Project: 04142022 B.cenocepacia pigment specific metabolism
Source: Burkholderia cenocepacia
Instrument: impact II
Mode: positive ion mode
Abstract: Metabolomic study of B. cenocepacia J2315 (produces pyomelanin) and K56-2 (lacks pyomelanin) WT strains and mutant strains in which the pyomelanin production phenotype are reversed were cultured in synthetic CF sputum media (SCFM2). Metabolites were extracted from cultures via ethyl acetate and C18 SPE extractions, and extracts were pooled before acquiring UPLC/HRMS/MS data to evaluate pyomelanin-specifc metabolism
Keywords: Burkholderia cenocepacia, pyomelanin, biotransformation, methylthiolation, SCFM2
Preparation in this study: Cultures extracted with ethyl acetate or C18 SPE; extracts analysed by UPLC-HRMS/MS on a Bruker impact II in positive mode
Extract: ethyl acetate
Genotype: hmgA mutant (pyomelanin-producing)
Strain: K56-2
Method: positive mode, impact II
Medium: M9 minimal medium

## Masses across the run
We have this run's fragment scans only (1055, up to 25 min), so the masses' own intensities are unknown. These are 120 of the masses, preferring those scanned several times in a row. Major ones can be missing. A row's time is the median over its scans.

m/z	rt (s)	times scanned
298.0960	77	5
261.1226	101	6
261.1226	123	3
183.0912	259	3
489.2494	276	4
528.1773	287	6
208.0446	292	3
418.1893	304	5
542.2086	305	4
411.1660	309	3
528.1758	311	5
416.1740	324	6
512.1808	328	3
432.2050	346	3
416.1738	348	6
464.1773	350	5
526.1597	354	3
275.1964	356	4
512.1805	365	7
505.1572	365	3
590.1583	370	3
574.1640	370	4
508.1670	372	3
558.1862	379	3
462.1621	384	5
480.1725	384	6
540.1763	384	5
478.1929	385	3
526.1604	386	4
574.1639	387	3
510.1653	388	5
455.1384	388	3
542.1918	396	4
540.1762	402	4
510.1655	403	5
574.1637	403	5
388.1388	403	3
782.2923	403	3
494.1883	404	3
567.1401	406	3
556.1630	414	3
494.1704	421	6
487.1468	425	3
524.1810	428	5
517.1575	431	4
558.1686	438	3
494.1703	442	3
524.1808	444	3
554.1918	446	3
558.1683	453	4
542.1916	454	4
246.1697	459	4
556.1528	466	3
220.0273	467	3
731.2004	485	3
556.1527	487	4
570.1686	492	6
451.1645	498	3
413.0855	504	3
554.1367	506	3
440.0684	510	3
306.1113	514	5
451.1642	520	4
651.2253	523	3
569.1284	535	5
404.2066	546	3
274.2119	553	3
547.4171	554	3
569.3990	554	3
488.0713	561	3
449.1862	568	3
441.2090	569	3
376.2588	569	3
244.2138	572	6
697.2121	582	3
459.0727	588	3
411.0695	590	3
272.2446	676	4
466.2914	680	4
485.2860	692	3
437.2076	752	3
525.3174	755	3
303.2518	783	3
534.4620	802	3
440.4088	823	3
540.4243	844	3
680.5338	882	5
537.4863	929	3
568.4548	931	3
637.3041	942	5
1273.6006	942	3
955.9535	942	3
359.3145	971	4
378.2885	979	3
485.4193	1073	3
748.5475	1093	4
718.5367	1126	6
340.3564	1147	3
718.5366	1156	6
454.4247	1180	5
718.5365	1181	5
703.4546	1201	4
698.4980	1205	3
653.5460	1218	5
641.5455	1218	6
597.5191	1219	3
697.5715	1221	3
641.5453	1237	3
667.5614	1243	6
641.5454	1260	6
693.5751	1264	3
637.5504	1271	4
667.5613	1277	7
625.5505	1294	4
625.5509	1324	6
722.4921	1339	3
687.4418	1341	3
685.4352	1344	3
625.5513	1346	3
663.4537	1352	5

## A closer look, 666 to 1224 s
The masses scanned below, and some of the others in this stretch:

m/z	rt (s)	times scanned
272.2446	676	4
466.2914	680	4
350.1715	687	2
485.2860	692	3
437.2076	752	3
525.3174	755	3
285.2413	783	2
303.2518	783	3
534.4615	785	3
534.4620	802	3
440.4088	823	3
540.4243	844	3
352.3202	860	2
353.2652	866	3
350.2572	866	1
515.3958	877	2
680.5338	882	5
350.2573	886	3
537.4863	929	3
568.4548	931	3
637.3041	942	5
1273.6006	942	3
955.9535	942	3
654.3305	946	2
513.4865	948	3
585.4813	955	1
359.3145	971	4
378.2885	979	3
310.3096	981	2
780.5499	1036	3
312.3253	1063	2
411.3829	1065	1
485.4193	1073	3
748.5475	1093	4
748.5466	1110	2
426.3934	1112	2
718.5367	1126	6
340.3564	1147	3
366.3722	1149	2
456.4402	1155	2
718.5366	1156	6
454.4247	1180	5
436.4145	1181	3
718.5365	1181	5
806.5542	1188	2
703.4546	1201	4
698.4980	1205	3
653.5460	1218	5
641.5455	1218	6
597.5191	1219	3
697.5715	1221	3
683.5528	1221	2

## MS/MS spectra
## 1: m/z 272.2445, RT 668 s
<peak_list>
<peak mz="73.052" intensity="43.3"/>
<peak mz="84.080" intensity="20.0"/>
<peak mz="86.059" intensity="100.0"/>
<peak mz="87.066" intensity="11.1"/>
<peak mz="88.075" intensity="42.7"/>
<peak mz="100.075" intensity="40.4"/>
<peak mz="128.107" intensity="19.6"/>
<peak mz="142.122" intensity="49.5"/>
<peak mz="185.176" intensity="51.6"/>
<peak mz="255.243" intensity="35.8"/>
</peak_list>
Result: Unassigned.

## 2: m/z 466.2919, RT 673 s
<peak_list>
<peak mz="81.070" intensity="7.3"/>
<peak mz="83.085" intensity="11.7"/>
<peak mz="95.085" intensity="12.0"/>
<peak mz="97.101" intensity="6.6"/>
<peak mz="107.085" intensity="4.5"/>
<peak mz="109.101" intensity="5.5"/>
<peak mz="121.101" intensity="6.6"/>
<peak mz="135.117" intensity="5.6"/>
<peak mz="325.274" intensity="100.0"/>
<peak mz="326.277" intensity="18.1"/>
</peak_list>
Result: Lipid: LPE 17:1 (C22H44NO7P, [M+H]+).
Assigned peaks:
- 325.274 C20H37O3+
- 135.117 C10H15+
- 121.101 C9H13+
- 109.101 C8H13+
- 107.085 C8H11+
- 97.101 C7H13+
- 95.085 C7H11+
- 83.085 C6H11+
- 81.070 C6H9+

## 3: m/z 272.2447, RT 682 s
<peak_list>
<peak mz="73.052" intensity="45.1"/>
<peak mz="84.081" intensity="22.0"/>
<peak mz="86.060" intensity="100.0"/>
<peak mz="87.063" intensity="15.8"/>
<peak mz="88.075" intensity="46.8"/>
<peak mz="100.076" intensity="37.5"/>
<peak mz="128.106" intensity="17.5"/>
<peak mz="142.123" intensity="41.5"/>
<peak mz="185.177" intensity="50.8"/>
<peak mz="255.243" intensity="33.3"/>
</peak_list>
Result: Not annotated.

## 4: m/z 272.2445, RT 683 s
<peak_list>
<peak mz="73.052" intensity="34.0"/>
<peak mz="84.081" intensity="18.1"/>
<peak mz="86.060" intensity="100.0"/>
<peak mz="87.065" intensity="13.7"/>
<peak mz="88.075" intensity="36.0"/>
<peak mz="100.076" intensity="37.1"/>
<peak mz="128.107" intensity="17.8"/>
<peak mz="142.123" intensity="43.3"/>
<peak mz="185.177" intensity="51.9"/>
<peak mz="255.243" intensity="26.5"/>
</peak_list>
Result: Unknown.

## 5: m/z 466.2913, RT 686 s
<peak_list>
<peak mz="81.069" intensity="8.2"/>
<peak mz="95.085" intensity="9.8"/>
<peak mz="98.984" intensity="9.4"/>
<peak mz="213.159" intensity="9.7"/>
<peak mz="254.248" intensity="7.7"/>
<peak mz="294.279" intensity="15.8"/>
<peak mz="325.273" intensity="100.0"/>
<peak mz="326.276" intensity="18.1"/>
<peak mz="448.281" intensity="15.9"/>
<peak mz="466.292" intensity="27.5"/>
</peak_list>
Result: Fragments are those of a lysophosphatidylethanolamine. Mass fits LPE 17:1, C22H44NO7P, as [M+H]+. Double-bond position and branching are not determined.
Assigned peaks:
- 466.292 C22H45NO7P+ precursor
- 448.281 C22H43NO6P+
- 325.273 C20H37O3+
- 294.279 C19H36NO+
- 254.248 C16H32NO+
- 98.984 H4O4P+
- 95.085 C7H11+
- 81.069 C6H9+

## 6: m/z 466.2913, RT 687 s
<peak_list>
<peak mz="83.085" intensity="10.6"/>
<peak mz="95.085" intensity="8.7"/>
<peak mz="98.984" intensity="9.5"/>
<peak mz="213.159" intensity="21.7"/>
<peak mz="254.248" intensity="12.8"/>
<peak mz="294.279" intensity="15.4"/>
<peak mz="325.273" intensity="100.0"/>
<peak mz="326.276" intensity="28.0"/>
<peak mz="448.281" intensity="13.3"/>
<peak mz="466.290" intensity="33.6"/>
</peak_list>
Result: lysophosphatidylethanolamine; LPE 17:1; C22H44NO7P; [M+H]+.
Assigned peaks:
- 466.290 C22H45NO7P+ precursor
- 448.281 C22H43NO6P+
- 325.273 C20H37O3+
- 294.279 C19H36NO+
- 98.984 H4O4P+
- 95.085 C7H11+
- 83.085 C6H11+

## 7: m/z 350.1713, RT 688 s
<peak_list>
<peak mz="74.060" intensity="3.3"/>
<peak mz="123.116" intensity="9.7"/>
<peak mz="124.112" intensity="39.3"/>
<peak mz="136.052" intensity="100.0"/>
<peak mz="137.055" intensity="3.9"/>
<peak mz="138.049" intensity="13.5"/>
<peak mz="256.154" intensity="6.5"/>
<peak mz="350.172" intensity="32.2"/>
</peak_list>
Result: By mass alone: 124.112 C8H14N+, 123.116 C9H15+.

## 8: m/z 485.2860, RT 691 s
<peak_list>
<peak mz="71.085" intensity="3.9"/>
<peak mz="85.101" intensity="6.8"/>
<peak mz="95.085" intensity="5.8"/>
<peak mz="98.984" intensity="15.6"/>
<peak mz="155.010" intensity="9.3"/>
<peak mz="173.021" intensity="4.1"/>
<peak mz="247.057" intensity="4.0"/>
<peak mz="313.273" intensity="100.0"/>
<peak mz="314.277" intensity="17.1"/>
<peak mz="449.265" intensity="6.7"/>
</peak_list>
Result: Tentative: LPG 16:0 (C22H45O9P, [M+H]+). Class: lysophosphatidylglycerol.
Assigned peaks:
- 449.265 C22H42O7P+
- 313.273 C19H37O3+
- 247.057 C6H16O8P+
- 173.021 C3H10O6P+
- 155.010 C3H8O5P+

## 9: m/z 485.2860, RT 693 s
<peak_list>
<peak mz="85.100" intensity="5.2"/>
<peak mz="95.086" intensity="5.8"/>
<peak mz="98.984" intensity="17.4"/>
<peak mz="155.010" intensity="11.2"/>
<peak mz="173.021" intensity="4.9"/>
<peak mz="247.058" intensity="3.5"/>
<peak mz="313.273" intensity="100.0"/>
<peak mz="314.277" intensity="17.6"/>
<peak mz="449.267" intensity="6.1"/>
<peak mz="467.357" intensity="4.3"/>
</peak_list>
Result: Level 3: C22H45O9P | [M+H]+ | LPG 16:0 or isomer. Compound class: lysophosphatidylglycerol.
Assigned peaks:
- 449.267 C22H42O7P+
- 313.273 C19H37O3+
- 173.021 C3H10O6P+
- 155.010 C3H8O5P+

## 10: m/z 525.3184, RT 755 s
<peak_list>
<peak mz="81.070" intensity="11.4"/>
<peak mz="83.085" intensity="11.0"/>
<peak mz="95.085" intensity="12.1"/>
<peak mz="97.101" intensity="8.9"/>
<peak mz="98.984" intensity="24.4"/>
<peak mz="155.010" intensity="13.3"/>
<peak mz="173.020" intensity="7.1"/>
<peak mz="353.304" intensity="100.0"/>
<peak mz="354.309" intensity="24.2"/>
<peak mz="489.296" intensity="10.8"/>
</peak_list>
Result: C25H50O9P+; most likely C25H49O9P as [M+H]+. No structure assigned. Estimated probability 0.97.
Assigned peaks:
- 489.296 C25H46O7P+
- 353.304 C22H41O3+
- 173.020 C3H10O6P+
- 155.010 C3H8O5P+
- 98.984 H4O4P+
- 97.101 C7H13+
- 95.085 C7H11+
- 83.085 C6H11+
- 81.070 C6H9+

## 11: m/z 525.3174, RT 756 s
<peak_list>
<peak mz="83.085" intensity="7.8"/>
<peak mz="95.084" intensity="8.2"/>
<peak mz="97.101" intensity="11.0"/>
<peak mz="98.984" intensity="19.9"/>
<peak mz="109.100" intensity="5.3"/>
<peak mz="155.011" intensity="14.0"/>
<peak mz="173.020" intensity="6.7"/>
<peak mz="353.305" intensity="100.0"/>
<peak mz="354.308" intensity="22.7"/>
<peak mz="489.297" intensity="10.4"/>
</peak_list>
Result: C25H50O9P+; most likely C25H49O9P as [M+H]+. No structure assigned. Estimated probability 0.98. Likely class: Glycerophospholipids.
Assigned peaks:
- 489.297 C25H46O7P+
- 353.305 C22H41O3+
- 173.020 C3H10O6P+
- 155.011 C3H8O5P+
- 109.100 C8H13+
- 98.984 H4O4P+
- 97.101 C7H13+
- 95.084 C7H11+
- 83.085 C6H11+

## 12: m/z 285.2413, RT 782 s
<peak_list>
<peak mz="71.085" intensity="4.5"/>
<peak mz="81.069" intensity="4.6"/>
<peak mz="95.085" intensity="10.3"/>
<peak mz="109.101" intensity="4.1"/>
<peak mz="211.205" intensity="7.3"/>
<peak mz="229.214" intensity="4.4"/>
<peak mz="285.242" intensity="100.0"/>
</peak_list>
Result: The ion is C17H33O3+. Estimated probability 0.99.
Assigned peaks:
- 285.242 C17H33O3+ precursor
- 229.214 C14H29O2+
- 211.205 C14H27O+
- 109.101 C8H13+
- 95.085 C7H11+
- 81.069 C6H9+
- 71.085 C5H11+

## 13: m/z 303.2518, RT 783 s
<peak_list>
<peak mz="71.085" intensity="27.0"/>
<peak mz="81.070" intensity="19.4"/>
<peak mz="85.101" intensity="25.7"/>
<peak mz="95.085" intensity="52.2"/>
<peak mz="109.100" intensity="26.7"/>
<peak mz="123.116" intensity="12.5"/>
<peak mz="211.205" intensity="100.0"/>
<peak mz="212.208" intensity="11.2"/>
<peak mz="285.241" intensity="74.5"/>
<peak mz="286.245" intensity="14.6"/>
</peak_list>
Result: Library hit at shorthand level: MG 14:0 | C17H34O4 | [M+H]+. Belongs to monoacylglycerol.
Assigned peaks:
- 285.241 C17H33O3+
- 211.205 C14H27O+
- 123.116 C9H15+
- 109.100 C8H13+
- 95.085 C7H11+
- 85.101 C6H13+
- 81.070 C6H9+
- 71.085 C5H11+

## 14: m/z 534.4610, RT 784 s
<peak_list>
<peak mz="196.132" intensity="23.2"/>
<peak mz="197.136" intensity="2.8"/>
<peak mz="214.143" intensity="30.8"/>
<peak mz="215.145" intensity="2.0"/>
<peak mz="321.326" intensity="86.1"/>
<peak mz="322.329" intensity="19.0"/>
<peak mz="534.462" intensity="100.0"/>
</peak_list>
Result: Candidate ion formulas, none certain: C32H60N3O3+, score 0.37.

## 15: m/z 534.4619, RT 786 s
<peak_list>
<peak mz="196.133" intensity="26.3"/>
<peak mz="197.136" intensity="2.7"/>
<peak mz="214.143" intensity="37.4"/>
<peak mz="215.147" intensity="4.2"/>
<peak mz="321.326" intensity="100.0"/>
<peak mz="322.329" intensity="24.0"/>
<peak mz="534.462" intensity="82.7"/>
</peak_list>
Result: Candidate ion formulas, none certain: C32H60N3O3+, score 0.44.

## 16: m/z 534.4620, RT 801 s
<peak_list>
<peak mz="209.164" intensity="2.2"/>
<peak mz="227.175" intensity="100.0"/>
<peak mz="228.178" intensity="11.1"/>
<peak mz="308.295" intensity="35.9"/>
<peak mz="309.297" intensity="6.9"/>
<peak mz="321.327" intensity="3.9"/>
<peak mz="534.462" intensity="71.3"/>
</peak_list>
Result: Candidate ion formulas, none certain: C32H60N3O3+, score 0.17.

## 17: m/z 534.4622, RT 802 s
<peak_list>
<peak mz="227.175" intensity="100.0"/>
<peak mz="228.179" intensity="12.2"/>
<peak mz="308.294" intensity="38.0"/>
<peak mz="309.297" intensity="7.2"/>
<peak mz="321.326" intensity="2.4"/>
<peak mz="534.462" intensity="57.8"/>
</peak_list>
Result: Candidate ion formulas, none certain: C32H60N3O3+, score 0.17.

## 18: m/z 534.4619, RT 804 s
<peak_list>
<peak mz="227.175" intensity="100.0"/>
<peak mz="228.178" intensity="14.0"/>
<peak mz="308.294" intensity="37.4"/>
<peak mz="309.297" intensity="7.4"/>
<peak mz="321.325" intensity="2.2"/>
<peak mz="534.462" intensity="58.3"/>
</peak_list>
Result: Candidate ion formulas, none certain: C32H60N3O3+, score 0.24.

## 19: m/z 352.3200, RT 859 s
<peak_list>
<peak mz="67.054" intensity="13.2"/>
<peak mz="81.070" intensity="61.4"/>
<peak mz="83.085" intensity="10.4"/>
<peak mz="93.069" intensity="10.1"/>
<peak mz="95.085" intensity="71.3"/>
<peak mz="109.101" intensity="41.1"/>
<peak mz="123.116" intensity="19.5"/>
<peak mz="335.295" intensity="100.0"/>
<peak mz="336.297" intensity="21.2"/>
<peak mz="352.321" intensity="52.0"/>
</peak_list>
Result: C22H42NO2+; most likely C22H38O2 as [M+NH4]+. No structure assigned. Estimated probability 0.90. Likely class: Fatty Acyls.
Assigned peaks:
- 352.321 C22H42NO2+ precursor
- 335.295 C22H39O2+
- 123.116 C9H15+
- 109.101 C8H13+
- 95.085 C7H11+
- 93.069 C7H9+
- 83.085 C6H11+
- 81.070 C6H9+
- 67.054 C5H7+

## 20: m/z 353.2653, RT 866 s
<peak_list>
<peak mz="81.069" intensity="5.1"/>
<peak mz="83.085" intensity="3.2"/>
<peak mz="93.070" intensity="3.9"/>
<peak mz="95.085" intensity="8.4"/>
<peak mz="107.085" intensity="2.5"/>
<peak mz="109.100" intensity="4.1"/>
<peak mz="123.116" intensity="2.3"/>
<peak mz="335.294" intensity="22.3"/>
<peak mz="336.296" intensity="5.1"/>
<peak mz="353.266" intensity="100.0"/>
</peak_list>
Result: Ion formula probably C19H38NaO4+. Another ion of the same compound would help confirm this. Estimated probability 0.84.
Assigned peaks:
- 353.266 C19H38NaO4+ precursor
- 123.116 C9H15+
- 109.100 C8H13+
- 107.085 C8H11+
- 95.085 C7H11+
- 93.070 C7H9+
- 83.085 C6H11+
- 81.069 C6H9+

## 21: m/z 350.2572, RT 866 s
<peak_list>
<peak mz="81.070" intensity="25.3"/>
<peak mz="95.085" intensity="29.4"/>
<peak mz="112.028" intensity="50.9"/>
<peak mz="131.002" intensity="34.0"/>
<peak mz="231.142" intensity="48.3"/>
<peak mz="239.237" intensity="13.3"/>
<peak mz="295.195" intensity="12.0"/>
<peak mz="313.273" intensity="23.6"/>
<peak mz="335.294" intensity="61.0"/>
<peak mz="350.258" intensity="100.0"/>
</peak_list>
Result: By mass alone: 95.085 C7H11+, 81.070 C6H9+.

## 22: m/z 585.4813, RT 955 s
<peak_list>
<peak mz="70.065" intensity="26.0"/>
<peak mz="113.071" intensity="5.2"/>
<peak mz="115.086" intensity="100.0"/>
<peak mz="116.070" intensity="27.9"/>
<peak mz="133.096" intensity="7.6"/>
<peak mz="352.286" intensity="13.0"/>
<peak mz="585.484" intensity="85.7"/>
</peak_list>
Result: Ion formula probably C33H65N2O6+. Estimated probability 0.73. Likely class: Carboxylic acids and derivatives.
Assigned peaks:
- 585.484 C33H65N2O6+ precursor
- 133.096 C5H13N2O2+
- 116.070 C5H10NO2+
- 115.086 C5H11N2O+
- 113.071 C5H9N2O+
- 70.065 C4H8N+

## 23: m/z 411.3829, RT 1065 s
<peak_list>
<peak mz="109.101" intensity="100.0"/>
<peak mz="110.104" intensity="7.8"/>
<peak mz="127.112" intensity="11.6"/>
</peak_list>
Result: The ion is C26H51O3+. Estimated probability 1.00.
Assigned peaks:
- 127.112 C8H15O+
- 109.101 C8H13+

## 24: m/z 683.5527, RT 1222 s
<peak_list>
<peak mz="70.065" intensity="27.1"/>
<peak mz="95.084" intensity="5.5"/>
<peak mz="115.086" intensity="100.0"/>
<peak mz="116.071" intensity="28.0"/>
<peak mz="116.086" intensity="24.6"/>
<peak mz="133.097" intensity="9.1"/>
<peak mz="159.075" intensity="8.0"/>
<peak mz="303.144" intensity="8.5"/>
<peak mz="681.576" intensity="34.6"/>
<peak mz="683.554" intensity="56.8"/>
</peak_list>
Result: By mass alone: 159.075 C6H11N2O3+, 133.097 C5H13N2O2+, 115.086 C5H11N2O+, 95.084 C7H11+, 70.065 C4H8N+. Commonly read as 70.065 (proline immonium), though other structures fit.

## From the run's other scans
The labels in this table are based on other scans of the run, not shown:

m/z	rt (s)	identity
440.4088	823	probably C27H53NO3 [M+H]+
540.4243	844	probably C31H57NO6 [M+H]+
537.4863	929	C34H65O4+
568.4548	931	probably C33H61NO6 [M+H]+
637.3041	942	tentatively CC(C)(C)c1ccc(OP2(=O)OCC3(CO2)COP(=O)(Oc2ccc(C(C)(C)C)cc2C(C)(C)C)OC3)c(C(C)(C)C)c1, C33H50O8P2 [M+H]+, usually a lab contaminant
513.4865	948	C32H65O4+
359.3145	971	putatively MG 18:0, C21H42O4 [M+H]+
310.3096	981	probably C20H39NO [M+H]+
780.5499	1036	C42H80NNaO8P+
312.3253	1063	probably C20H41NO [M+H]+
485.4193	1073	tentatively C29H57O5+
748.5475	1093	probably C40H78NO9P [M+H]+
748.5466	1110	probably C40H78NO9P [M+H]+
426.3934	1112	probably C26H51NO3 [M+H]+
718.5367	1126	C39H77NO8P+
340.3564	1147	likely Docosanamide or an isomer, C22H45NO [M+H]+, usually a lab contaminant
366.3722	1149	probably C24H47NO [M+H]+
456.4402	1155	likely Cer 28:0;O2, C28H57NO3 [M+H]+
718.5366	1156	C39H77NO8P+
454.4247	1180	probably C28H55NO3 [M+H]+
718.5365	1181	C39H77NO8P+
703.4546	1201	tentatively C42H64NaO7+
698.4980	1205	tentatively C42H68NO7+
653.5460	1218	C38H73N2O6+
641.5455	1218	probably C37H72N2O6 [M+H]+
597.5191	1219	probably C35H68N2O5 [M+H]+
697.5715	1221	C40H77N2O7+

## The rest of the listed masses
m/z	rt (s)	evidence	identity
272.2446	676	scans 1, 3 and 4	unknown
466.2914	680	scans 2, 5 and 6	LPE 17:1, C22H44NO7P [M+H]+
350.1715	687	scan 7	unknown
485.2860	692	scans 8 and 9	tentatively LPG 16:0 or an isomer, C22H45O9P [M+H]+
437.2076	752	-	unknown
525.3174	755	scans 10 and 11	probably C25H49O9P [M+H]+
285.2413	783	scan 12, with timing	probably [M+H-H2O]+ of the molecule that gives 303.2518 (putatively MG 14:0)
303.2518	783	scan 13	putatively MG 14:0, C17H34O4 [M+H]+
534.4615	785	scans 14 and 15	unknown
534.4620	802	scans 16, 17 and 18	unknown
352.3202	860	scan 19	probably C22H38O2 [M+NH4]+
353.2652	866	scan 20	tentatively C19H38NaO4+
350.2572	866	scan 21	unknown
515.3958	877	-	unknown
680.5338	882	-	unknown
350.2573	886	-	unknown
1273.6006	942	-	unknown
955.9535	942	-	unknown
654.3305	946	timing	probably [M+NH4]+ of the molecule that gives 637.3041 (C33H50O8P2), usually a lab contaminant
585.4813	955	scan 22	tentatively C33H65N2O6+
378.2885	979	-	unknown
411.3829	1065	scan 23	C26H51O3+
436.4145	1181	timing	probably [M+H-H2O]+ of the molecule that gives 454.4247 (C28H55NO3)
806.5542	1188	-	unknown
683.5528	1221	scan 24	unknown

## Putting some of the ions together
- At 783 s, 2 masses probably come from one molecule, putatively MG 14:0 (C17H34O4): 303.2518 [M+H]+ and 285.2413 [M+H-H2O]+.
- At 942 s, 2 masses probably come from one molecule, tentatively CC(C)(C)c1ccc(OP2(=O)OCC3(CO2)COP(=O)(Oc2ccc(C(C)(C)C)cc2C(C)(C)C)OC3)c(C(C)(C)C)c1 (C33H50O8P2), usually a lab contaminant: 637.3041 [M+H]+ and 654.3305 [M+NH4]+.
- At 1180 s, 2 masses probably come from one molecule, C28H55NO3: 454.4247 [M+H]+ and 436.4145 [M+H-H2O]+.